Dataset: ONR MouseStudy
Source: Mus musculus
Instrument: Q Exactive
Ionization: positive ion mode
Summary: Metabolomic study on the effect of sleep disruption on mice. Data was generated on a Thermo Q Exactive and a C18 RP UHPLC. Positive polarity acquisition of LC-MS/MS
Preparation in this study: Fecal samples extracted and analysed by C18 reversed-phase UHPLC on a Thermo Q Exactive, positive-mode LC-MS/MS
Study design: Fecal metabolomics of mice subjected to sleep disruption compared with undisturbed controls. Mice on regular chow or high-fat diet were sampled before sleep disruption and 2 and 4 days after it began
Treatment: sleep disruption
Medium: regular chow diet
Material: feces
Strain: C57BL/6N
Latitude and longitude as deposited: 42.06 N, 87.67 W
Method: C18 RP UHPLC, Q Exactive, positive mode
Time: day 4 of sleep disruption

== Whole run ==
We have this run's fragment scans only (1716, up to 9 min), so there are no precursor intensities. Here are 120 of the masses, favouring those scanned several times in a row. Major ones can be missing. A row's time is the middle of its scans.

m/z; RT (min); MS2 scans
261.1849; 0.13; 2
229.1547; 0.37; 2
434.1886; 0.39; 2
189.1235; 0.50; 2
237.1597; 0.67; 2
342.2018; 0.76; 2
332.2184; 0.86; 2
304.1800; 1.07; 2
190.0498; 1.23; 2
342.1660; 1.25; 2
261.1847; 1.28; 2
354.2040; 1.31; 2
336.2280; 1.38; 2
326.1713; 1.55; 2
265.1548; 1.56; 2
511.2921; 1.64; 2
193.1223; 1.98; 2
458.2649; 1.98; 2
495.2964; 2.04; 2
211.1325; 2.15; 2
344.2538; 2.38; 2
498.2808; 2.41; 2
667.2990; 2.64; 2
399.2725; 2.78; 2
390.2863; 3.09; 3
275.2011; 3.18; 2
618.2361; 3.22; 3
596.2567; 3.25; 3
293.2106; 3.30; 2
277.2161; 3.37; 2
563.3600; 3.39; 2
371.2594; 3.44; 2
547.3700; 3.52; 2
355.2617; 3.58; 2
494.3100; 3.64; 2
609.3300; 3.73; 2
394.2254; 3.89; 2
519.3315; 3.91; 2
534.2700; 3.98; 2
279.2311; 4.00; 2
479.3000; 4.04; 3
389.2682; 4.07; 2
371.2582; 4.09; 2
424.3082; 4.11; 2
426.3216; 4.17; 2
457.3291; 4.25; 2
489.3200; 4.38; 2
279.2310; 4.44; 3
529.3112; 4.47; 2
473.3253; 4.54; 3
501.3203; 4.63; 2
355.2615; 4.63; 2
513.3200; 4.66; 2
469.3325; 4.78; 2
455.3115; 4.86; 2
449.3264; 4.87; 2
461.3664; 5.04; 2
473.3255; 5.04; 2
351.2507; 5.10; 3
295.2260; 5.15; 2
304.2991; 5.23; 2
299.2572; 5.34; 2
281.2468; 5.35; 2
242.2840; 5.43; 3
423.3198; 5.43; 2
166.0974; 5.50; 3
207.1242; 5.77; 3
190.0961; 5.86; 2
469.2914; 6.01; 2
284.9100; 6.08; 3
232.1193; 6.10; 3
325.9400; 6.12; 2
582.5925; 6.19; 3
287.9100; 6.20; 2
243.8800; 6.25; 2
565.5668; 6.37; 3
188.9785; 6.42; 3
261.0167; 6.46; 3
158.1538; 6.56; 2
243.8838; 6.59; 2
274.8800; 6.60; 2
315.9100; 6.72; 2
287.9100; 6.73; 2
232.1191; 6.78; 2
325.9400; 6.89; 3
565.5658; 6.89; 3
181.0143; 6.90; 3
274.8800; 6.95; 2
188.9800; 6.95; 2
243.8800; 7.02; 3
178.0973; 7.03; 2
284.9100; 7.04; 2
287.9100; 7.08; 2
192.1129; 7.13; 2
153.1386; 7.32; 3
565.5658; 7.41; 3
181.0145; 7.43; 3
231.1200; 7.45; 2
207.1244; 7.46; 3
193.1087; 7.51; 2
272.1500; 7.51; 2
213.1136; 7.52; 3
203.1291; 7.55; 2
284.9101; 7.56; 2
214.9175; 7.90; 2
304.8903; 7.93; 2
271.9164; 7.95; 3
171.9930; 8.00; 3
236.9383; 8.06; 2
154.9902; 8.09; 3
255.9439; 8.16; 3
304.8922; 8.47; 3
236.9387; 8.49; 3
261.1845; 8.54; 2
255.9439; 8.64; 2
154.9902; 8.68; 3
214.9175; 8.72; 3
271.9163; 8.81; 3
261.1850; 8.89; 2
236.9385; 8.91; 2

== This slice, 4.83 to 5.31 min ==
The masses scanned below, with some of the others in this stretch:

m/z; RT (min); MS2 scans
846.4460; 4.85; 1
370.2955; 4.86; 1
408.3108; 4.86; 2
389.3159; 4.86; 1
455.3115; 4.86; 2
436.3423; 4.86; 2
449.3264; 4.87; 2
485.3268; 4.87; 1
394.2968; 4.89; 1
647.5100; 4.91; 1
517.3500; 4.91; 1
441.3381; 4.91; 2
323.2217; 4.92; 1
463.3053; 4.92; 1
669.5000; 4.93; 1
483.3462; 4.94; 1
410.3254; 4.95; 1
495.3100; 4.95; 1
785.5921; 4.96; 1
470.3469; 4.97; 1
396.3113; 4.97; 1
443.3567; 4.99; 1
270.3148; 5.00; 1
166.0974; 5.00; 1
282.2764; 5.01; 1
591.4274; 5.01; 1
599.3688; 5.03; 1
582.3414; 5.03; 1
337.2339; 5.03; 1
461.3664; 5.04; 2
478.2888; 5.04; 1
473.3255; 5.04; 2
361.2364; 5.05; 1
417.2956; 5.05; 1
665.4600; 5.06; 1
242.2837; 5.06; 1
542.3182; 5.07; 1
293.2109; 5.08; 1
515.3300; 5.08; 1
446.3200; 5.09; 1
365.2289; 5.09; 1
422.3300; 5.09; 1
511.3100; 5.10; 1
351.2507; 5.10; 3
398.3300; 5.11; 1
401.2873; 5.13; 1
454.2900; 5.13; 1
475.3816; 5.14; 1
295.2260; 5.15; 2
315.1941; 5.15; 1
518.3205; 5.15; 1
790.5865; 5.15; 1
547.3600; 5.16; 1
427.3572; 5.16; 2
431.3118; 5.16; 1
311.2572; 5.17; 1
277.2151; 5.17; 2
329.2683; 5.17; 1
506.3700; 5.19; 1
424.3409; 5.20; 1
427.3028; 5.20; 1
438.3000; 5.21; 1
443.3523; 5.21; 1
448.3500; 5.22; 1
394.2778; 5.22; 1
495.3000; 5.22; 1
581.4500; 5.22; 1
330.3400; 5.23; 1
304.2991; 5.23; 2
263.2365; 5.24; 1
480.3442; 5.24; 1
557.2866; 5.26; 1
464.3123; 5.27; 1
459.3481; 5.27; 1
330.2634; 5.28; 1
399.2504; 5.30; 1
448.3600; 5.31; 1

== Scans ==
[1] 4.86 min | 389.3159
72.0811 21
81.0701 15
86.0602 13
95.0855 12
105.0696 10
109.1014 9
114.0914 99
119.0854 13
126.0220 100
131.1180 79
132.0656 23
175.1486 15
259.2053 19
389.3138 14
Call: Ion formula probably C24H41N2O2+. (p = 0.56).
Annotated peaks:
m/z 72.0811 C4H10N+
m/z 81.0701 C6H9+
m/z 86.0602 C4H8NO+
m/z 95.0855 C7H11+
m/z 105.0696 C8H9+
m/z 109.1014 C8H13+
m/z 114.0914 C6H12NO+
m/z 119.0854 C9H11+
m/z 131.1180 C6H15N2O+
m/z 175.1486 C13H19+
m/z 259.2053 C18H27O+
m/z 389.3138 precursor

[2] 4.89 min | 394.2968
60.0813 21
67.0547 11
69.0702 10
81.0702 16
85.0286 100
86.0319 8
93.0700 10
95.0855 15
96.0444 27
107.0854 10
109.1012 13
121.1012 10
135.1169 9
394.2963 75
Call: Ion formula probably C23H40NO4+. (p = 0.80).
Annotated peaks:
m/z 60.0813 C3H10N+
m/z 67.0547 C5H7+
m/z 69.0702 C5H9+
m/z 81.0702 C6H9+
m/z 85.0286 C4H5O2+
m/z 93.0700 C7H9+
m/z 95.0855 C7H11+
m/z 96.0444 C5H6NO+
m/z 107.0854 C8H11+
m/z 109.1012 C8H13+
m/z 121.1012 C9H13+
m/z 135.1169 C10H15+
m/z 394.2963 precursor

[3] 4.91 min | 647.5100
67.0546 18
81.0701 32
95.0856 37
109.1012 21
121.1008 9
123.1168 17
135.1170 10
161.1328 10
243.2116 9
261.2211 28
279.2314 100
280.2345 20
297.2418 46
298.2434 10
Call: Ranked ion formulas (unconfirmed): C36H71O9+, score 0.57; C35H72N2O6P+, score 0.12; C37H67N4O5+, score 0.09. Top candidate: [M+H]+ of C36H70O9. Under C36H71O9+: peaks explained: 297.2418 C18H33O3+, 279.2314 C18H31O2+, 261.2211 C18H29O+, 243.2116 C18H27+, 161.1328 C12H17+, 135.1170 C10H15+, 123.1168 C9H15+, 121.1008 C9H13+, 109.1012 C8H13+, 95.0856 C7H11+, 81.0701 C6H9+, 67.0546 C5H7+. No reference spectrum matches.

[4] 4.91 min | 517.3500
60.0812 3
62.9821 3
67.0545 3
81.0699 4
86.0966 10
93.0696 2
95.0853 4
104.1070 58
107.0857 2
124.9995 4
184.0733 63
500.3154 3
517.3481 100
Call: Low-mass fragments fit 104.1070 C5H14NO+, 95.0853 C7H11+, 86.0966 C5H12N+, 81.0699 C6H9+, 60.0812 C3H10N+. Possible markers: 104.1070 (choline). Formula: undetermined. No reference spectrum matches.

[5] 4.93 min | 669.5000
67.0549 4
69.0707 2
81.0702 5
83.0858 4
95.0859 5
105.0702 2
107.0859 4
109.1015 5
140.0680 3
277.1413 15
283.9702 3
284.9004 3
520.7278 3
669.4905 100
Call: Low-mass fragments fit 109.1015 C8H13+, 107.0859 C8H11+, 105.0702 C8H9+, 95.0859 C7H11+, 83.0858 C6H11+, 81.0702 C6H9+, 69.0707 C5H9+, 67.0549 C5H7+. Formula: undetermined. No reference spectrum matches.

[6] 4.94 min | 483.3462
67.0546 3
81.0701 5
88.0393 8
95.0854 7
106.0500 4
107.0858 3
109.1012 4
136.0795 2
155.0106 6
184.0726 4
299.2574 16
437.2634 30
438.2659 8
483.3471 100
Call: Ion formula probably C29H48NaO4+. Another ion of the same compound would help confirm this.

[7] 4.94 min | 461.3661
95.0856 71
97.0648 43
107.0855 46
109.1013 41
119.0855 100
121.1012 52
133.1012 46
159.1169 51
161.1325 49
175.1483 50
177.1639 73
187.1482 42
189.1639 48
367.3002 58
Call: Low-mass fragments fit 161.1325 C12H17+, 159.1169 C12H15+, 133.1012 C10H13+, 121.1012 C9H13+, 119.0855 C9H11+, 109.1013 C8H13+, 107.0855 C8H11+, 95.0856 C7H11+. Ranked ion formulas (unconfirmed): C26H53O4S+, score 0.36. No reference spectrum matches.

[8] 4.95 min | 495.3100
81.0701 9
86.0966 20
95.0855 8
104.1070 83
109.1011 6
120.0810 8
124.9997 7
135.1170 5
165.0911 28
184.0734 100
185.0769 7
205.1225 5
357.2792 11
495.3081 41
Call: Low-mass fragments fit 135.1170 C10H15+, 120.0810 C8H10N+, 109.1011 C8H13+, 104.1070 C5H14NO+, 95.0855 C7H11+, 86.0966 C5H12N+, 81.0701 C6H9+. Possible markers: 104.1070 (choline). Formula: undetermined. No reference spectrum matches.

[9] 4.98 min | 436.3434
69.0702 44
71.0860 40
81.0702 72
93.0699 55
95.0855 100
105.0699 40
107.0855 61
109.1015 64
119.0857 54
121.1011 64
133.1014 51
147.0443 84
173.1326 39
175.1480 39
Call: The ion is C26H46NO4+. This scan alone may not settle the call. (p = 0.98).
Annotated peaks:
m/z 69.0702 C5H9+
m/z 71.0860 C5H11+
m/z 81.0702 C6H9+
m/z 93.0699 C7H9+
m/z 95.0855 C7H11+
m/z 105.0699 C8H9+
m/z 107.0855 C8H11+
m/z 109.1015 C8H13+
m/z 119.0857 C9H11+
m/z 121.1011 C9H13+
m/z 133.1014 C10H13+
m/z 147.0443 C9H7O2+
m/z 173.1326 C13H17+
m/z 175.1480 C13H19+

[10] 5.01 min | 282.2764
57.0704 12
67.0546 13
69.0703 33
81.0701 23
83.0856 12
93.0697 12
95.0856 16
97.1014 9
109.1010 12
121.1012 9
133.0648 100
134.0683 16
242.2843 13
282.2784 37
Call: C18H36NO+; most likely C18H35NO as [M+H]+. No structure assigned. (p = 0.75).
Annotated peaks:
m/z 57.0704 C4H9+
m/z 67.0546 C5H7+
m/z 69.0703 C5H9+
m/z 81.0701 C6H9+
m/z 83.0856 C6H11+
m/z 93.0697 C7H9+
m/z 95.0856 C7H11+
m/z 97.1014 C7H13+
m/z 109.1010 C8H13+
m/z 121.1012 C9H13+
m/z 282.2784 precursor

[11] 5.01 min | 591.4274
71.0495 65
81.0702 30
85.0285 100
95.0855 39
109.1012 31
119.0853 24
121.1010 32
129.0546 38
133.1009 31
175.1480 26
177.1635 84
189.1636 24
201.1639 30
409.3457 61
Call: Low-mass fragments fit 133.1009 C10H13+, 121.1010 C9H13+, 119.0853 C9H11+, 109.1012 C8H13+, 95.0855 C7H11+, 85.0285 C4H5O2+, 81.0702 C6H9+. Ranked ion formulas (unconfirmed): C35H59O7+, score 0.39. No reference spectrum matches.

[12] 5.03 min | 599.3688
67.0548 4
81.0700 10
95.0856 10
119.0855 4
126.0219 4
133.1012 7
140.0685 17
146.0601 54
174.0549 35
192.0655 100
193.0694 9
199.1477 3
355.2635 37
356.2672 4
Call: Ion formula probably C34H51N2O7+. (p = 0.56).
Possible structures for C34H47NO7 [M+NH4]+ (probability):
CC(CCC(=O)O)C1CCC2C3C(O)CC4CC(OC(=O)CC5C(=O)Nc6ccccc65)CCC4(C)C3CC(O)C12C (in silico), p=0.17
other, p=0.83
Annotated peaks:
m/z 81.0700 C6H9+
m/z 95.0856 C7H11+
m/z 133.1012 C10H13+
m/z 146.0601 C9H8NO+
m/z 174.0549 C10H8NO2+
m/z 192.0655 C10H10NO3+
m/z 355.2635 C24H35O2+

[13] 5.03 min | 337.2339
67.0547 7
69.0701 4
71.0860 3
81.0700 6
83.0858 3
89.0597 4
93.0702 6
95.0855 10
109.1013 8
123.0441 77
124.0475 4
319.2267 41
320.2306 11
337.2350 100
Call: C20H33O4+; most likely C20H32O4 as [M+H]+. No structure assigned. (p = 0.71).
Annotated peaks:
m/z 67.0547 C5H7+
m/z 69.0701 C5H9+
m/z 71.0860 C5H11+
m/z 81.0700 C6H9+
m/z 93.0702 C7H9+
m/z 95.0855 C7H11+
m/z 109.1013 C8H13+
m/z 123.0441 C7H7O2+
m/z 319.2267 C20H31O3+ (H2O lost)
m/z 337.2350 precursor

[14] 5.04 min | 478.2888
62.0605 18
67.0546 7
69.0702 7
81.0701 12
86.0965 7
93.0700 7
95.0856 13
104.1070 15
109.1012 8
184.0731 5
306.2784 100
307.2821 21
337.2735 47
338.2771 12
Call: Ion formula probably C23H45NO7P+. (p = 0.69).
Annotated peaks:
m/z 62.0605 C2H8NO+
m/z 67.0546 C5H7+
m/z 69.0702 C5H9+
m/z 81.0701 C6H9+
m/z 86.0965 C5H12N+
m/z 93.0700 C7H9+
m/z 95.0856 C7H11+
m/z 104.1070 C5H14NO+
m/z 109.1012 C8H13+
m/z 184.0731 C5H15NO4P+
m/z 306.2784 C20H36NO+
m/z 337.2735 C21H37O3+

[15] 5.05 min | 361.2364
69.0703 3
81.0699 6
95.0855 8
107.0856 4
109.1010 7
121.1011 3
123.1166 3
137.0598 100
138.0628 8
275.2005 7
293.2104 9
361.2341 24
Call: Ion formula probably C22H33O4+. (p = 0.82).
Annotated peaks:
m/z 81.0699 C6H9+
m/z 95.0855 C7H11+
m/z 109.1010 C8H13+
m/z 137.0598 C8H9O2+
m/z 275.2005 C18H27O2+ (C4H6O2 lost)
m/z 293.2104 C18H29O3+ (C4H4O lost)
m/z 361.2341 precursor

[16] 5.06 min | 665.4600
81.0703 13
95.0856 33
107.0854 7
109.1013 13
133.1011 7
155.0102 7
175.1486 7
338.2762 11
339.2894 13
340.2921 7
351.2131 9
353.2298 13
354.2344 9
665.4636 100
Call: C36H66NaO9+; most likely C36H66O9 as [M+Na]+. No structure assigned. This scan alone may not settle the call. (p = 0.72).
Annotated peaks:
m/z 81.0703 C6H9+
m/z 95.0856 C7H11+
m/z 107.0854 C8H11+
m/z 109.1013 C8H13+
m/z 133.1011 C10H13+
m/z 175.1486 C13H19+
m/z 353.2298 C18H34NaO5+
m/z 665.4636 precursor

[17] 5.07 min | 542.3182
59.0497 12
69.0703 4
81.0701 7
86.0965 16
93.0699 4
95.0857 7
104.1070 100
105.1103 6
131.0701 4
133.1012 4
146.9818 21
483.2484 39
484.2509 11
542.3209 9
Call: C26H50NNaO7P+; most likely C26H50NO7P as [M+Na]+. No structure assigned. (p = 0.94). Class: Glycerophospholipids.
Annotated peaks:
m/z 59.0497 C3H7O+
m/z 69.0703 C5H9+
m/z 81.0701 C6H9+
m/z 86.0965 C5H12N+
m/z 93.0699 C7H9+
m/z 95.0857 C7H11+
m/z 104.1070 C5H14NO+
m/z 131.0701 C6H11O3+
m/z 146.9818 C2H5NaO4P+
m/z 483.2484 C23H41NaO7P+ (C3H9N lost)
m/z 542.3209 precursor

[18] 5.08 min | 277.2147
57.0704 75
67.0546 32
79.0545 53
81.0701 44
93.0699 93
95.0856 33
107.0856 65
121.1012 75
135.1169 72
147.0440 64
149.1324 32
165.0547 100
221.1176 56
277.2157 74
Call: Ion formula probably C16H30NaO2+. Another ion of the same compound would help confirm this. (p = 0.87).
Annotated peaks:
m/z 57.0704 C4H9+
m/z 67.0546 C5H7+
m/z 79.0545 C6H7+
m/z 81.0701 C6H9+
m/z 93.0699 C7H9+
m/z 95.0856 C7H11+
m/z 107.0856 C8H11+
m/z 121.1012 C9H13+
m/z 135.1169 C10H15+
m/z 149.1324 C11H17+
m/z 277.2157 precursor

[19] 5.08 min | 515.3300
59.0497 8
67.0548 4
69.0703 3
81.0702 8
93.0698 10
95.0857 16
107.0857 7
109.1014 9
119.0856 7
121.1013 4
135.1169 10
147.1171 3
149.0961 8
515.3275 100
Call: Low-mass fragments fit 147.1171 C11H15+, 135.1169 C10H15+, 121.1013 C9H13+, 119.0856 C9H11+, 109.1014 C8H13+, 107.0857 C8H11+, 95.0857 C7H11+, 93.0698 C7H9+, 81.0702 C6H9+, 69.0703 C5H9+, 67.0548 C5H7+, 59.0497 C3H7O+. Ranked ion formulas (unconfirmed): C30H47N2O3S+, score 0.15. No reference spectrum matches.

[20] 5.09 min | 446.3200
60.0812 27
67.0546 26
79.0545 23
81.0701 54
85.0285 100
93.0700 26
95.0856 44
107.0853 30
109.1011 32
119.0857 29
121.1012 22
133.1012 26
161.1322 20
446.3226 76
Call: Low-mass fragments fit 161.1322 C12H17+, 133.1012 C10H13+, 121.1012 C9H13+, 119.0857 C9H11+, 109.1011 C8H13+, 107.0853 C8H11+, 95.0856 C7H11+, 93.0700 C7H9+, 85.0285 C4H5O2+, 81.0701 C6H9+, 79.0545 C6H7+, 67.0546 C5H7+, 60.0812 C3H10N+. Possible markers: 85.0285 (the acylcarnitine marker). Formula: undetermined. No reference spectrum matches.

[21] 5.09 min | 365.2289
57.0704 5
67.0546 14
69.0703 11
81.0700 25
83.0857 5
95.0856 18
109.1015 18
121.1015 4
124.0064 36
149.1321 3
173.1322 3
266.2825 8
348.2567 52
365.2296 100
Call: Ion formula probably C19H34NaO5+. Another ion of the same compound would help confirm this.

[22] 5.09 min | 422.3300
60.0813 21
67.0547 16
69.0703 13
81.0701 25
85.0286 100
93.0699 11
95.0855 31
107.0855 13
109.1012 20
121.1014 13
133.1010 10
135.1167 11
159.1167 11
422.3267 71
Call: Low-mass fragments fit 159.1167 C12H15+, 135.1167 C10H15+, 133.1010 C10H13+, 121.1014 C9H13+, 109.1012 C8H13+, 107.0855 C8H11+, 95.0855 C7H11+, 93.0699 C7H9+, 85.0286 C4H5O2+, 81.0701 C6H9+, 69.0703 C5H9+, 67.0547 C5H7+, 60.0813 C3H10N+. Possible markers: 85.0286 (the acylcarnitine marker). Ranked ion formulas (unconfirmed): C22H48NO4S+, score 0.17. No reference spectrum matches.

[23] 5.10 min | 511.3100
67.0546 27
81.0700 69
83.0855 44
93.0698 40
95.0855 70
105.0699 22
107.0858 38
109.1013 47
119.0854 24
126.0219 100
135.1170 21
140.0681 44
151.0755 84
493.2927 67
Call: Low-mass fragments fit 135.1170 C10H15+, 119.0854 C9H11+, 109.1013 C8H13+, 107.0858 C8H11+, 105.0699 C8H9+, 95.0855 C7H11+, 93.0698 C7H9+, 83.0855 C6H11+, 81.0700 C6H9+, 67.0546 C5H7+. Formula: undetermined. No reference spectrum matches.

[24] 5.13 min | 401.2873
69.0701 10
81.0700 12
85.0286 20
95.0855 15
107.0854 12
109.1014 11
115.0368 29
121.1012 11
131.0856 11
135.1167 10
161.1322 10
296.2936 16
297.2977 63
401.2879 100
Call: Low-mass fragments fit 161.1322 C12H17+, 135.1167 C10H15+, 131.0856 C10H11+, 121.1012 C9H13+, 109.1014 C8H13+, 107.0854 C8H11+, 95.0855 C7H11+, 85.0286 C4H5O2+, 81.0700 C6H9+, 69.0701 C5H9+. Formula: undetermined. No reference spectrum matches.

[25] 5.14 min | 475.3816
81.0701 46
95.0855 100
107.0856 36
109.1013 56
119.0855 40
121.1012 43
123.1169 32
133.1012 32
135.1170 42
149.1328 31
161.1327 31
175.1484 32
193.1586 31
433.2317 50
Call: C30H51O4+; most likely C30H50O4 as [M+H]+. No structure assigned. (p = 0.77).
Annotated peaks:
m/z 81.0701 C6H9+
m/z 95.0855 C7H11+
m/z 107.0856 C8H11+
m/z 109.1013 C8H13+
m/z 119.0855 C9H11+
m/z 121.1012 C9H13+
m/z 123.1169 C9H15+
m/z 133.1012 C10H13+
m/z 135.1170 C10H15+
m/z 149.1328 C11H17+
m/z 161.1327 C12H17+
m/z 175.1484 C13H19+
m/z 193.1586 C13H21O+

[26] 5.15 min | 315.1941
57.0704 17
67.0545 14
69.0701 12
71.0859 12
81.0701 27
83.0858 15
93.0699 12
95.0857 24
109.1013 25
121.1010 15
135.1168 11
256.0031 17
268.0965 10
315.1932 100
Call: Ion formula probably C18H28NaO3+. Another ion of the same compound would help confirm this. (p = 0.70).
Annotated peaks:
m/z 57.0704 C4H9+
m/z 67.0545 C5H7+
m/z 69.0701 C5H9+
m/z 71.0859 C5H11+
m/z 81.0701 C6H9+
m/z 83.0858 C6H11+
m/z 93.0699 C7H9+
m/z 95.0857 C7H11+
m/z 109.1013 C8H13+
m/z 121.1010 C9H13+
m/z 135.1168 C10H15+
m/z 315.1932 precursor

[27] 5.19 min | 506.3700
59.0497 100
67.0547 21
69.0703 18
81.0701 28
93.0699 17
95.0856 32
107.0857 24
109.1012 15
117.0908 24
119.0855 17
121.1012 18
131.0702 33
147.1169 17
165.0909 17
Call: Ion formula probably C24H53NNaO8+. Another ion of the same compound would help confirm this. (p = 0.74).
Annotated peaks:
m/z 59.0497 C3H7O+
m/z 67.0547 C5H7+
m/z 69.0703 C5H9+
m/z 81.0701 C6H9+
m/z 93.0699 C7H9+
m/z 95.0856 C7H11+
m/z 107.0857 C8H11+
m/z 109.1012 C8H13+
m/z 117.0908 C6H13O2+
m/z 119.0855 C9H11+
m/z 121.1012 C9H13+
m/z 131.0702 C6H11O3+
m/z 147.1169 C11H15+
m/z 165.0909 C10H13O2+

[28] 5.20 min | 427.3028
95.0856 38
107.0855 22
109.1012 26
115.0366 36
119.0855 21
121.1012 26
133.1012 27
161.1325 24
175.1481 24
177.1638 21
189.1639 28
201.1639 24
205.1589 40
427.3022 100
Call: Ion formula probably C22H44NaO6+. (p = 0.59).
Annotated peaks:
m/z 95.0856 C7H11+
m/z 107.0855 C8H11+
m/z 109.1012 C8H13+
m/z 115.0366 C3H8NaO3+
m/z 119.0855 C9H11+
m/z 121.1012 C9H13+
m/z 133.1012 C10H13+
m/z 161.1325 C12H17+
m/z 175.1481 C13H19+
m/z 177.1638 C13H21+
m/z 189.1639 C14H21+
m/z 201.1639 C15H21+
m/z 205.1589 C14H21O+
m/z 427.3022 precursor

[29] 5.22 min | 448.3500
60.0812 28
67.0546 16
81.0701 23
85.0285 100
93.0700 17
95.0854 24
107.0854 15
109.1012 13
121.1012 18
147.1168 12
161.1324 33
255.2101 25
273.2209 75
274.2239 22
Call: Low-mass fragments fit 161.1324 C12H17+, 147.1168 C11H15+, 121.1012 C9H13+, 109.1012 C8H13+, 107.0854 C8H11+, 95.0854 C7H11+, 93.0700 C7H9+, 85.0285 C4H5O2+, 81.0701 C6H9+, 67.0546 C5H7+, 60.0812 C3H10N+. Possible markers: 85.0285 (the acylcarnitine marker). Formula: undetermined. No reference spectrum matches.

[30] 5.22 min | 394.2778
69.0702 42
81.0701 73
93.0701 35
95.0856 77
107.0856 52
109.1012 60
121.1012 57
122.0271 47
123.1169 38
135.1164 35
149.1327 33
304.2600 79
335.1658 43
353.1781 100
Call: The ion is C23H40NO2S+. (p = 1.00).
Annotated peaks:
m/z 69.0702 C5H9+
m/z 81.0701 C6H9+
m/z 93.0701 C7H9+
m/z 95.0856 C7H11+
m/z 107.0856 C8H11+
m/z 109.1012 C8H13+
m/z 121.1012 C9H13+
m/z 122.0271 C3H8NO2S+
m/z 123.1169 C9H15+
m/z 135.1164 C10H15+
m/z 149.1327 C11H17+

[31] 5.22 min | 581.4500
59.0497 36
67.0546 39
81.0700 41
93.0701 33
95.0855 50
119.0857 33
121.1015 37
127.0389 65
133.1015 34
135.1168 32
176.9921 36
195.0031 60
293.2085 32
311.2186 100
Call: Low-mass fragments fit 135.1168 C10H15+, 133.1015 C10H13+, 121.1015 C9H13+, 119.0857 C9H11+, 95.0855 C7H11+, 93.0701 C7H9+, 81.0700 C6H9+, 67.0546 C5H7+, 59.0497 C3H7O+. Formula: undetermined. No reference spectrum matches.

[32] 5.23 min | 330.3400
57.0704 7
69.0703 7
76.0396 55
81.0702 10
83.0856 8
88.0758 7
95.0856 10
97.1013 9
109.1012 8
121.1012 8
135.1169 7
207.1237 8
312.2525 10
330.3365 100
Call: Low-mass fragments fit 121.1012 C9H13+, 109.1012 C8H13+, 97.1013 C7H13+, 95.0856 C7H11+, 88.0758 C4H10NO+, 83.0856 C6H11+, 81.0702 C6H9+, 76.0396 C2H6NO2+, 69.0703 C5H9+, 57.0704 C4H9+. Formula: undetermined. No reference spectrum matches.

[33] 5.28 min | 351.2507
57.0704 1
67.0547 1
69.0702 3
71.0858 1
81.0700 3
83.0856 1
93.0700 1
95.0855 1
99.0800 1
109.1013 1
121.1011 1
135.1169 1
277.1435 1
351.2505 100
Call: Ion formula probably C21H35O4+. (p = 0.66).
Annotated peaks:
m/z 57.0704 C4H9+
m/z 67.0547 C5H7+
m/z 69.0702 C5H9+
m/z 71.0858 C5H11+
m/z 81.0700 C6H9+
m/z 83.0856 C6H11+
m/z 93.0700 C7H9+
m/z 95.0855 C7H11+
m/z 99.0800 C6H11O+
m/z 109.1013 C8H13+
m/z 121.1011 C9H13+
m/z 135.1169 C10H15+
m/z 351.2505 precursor

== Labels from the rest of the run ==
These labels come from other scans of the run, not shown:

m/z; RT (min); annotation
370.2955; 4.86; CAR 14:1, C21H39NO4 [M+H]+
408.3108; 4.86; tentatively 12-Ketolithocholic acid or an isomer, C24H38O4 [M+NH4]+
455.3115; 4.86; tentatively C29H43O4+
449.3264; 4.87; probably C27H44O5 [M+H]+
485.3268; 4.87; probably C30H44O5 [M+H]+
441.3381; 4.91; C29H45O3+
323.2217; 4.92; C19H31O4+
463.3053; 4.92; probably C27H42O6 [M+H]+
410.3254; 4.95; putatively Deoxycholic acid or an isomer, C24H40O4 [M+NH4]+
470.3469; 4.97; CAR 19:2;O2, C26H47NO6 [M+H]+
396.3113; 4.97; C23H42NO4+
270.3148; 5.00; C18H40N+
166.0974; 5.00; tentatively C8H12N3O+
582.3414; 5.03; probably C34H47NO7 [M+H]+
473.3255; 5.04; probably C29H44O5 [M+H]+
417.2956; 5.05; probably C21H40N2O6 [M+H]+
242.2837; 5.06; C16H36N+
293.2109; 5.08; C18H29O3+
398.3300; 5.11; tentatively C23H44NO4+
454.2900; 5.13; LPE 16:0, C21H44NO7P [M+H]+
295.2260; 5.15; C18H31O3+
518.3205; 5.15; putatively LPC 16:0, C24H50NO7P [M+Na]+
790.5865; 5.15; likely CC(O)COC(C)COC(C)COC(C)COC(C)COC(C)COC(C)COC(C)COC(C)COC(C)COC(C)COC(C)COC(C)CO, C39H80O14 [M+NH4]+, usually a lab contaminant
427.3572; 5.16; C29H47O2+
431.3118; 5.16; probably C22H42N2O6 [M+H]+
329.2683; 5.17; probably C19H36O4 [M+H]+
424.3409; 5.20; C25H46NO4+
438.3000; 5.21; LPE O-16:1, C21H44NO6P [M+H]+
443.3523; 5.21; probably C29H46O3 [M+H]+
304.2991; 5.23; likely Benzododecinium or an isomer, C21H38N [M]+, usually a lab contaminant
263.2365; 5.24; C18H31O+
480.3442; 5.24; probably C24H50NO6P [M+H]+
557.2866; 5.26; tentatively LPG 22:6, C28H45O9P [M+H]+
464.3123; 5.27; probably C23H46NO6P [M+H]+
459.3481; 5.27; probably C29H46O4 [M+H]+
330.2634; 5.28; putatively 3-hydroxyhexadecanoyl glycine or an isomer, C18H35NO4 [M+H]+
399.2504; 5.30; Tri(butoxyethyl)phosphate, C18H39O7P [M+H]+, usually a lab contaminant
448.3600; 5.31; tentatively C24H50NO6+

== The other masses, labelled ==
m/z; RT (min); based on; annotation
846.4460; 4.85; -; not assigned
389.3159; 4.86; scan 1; tentatively C24H41N2O2+
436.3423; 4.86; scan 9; probably C26H46NO4+
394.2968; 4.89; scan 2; tentatively C23H40NO4+
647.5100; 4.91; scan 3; not assigned
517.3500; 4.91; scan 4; not assigned
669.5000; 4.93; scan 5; not assigned
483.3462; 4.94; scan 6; tentatively C29H48NaO4+
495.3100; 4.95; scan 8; not assigned
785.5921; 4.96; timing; probably [2M+H]+ of the molecule that gives 410.3254 (putatively Deoxycholic acid or an isomer)
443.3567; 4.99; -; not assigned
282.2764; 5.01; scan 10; probably C18H35NO [M+H]+
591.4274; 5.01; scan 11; not assigned
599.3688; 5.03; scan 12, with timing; probably [M+NH4]+ of the molecule that gives 582.3414 (C34H47NO7)
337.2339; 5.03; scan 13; probably C20H32O4 [M+H]+
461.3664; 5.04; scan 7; not assigned
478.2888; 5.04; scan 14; tentatively C23H45NO7P+
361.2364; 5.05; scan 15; tentatively C22H33O4+
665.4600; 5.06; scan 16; probably C36H66O9 [M+Na]+
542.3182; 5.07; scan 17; probably C26H50NO7P [M+Na]+
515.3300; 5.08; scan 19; not assigned
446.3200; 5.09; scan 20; not assigned
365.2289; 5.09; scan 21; tentatively C19H34NaO5+
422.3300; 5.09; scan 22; not assigned
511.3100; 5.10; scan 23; not assigned
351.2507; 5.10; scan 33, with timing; tentatively C21H35O4+, though it may just be [M+Na]+ of the molecule that gives 329.2683 (C19H36O4)
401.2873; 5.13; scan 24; not assigned
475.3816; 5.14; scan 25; probably C30H50O4 [M+H]+
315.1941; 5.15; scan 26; tentatively C18H28NaO3+
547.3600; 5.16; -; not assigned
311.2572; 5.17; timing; probably [M+H-H2O]+ of the molecule that gives 329.2683 (C19H36O4)
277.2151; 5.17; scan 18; tentatively C16H30NaO2+
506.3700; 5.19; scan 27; tentatively C24H53NNaO8+
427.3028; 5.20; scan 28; tentatively C22H44NaO6+
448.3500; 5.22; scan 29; not assigned
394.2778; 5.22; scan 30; C23H40NO2S+
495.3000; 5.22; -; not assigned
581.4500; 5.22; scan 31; not assigned
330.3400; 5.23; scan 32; not assigned

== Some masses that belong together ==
- At 4.95 min, 2 masses probably come from one molecule, putatively Deoxycholic acid or an isomer (C24H40O4): 410.3254 [M+NH4]+ and 785.5921 [2M+H]+.
- At 5.03 min, 2 masses probably come from one molecule, C34H47NO7: 582.3414 [M+H]+ and 599.3688 [M+NH4]+.
- At 5.17 min, 2 masses probably come from one molecule, C19H36O4: 329.2683 [M+H]+ and 311.2572 [M+H-H2O]+.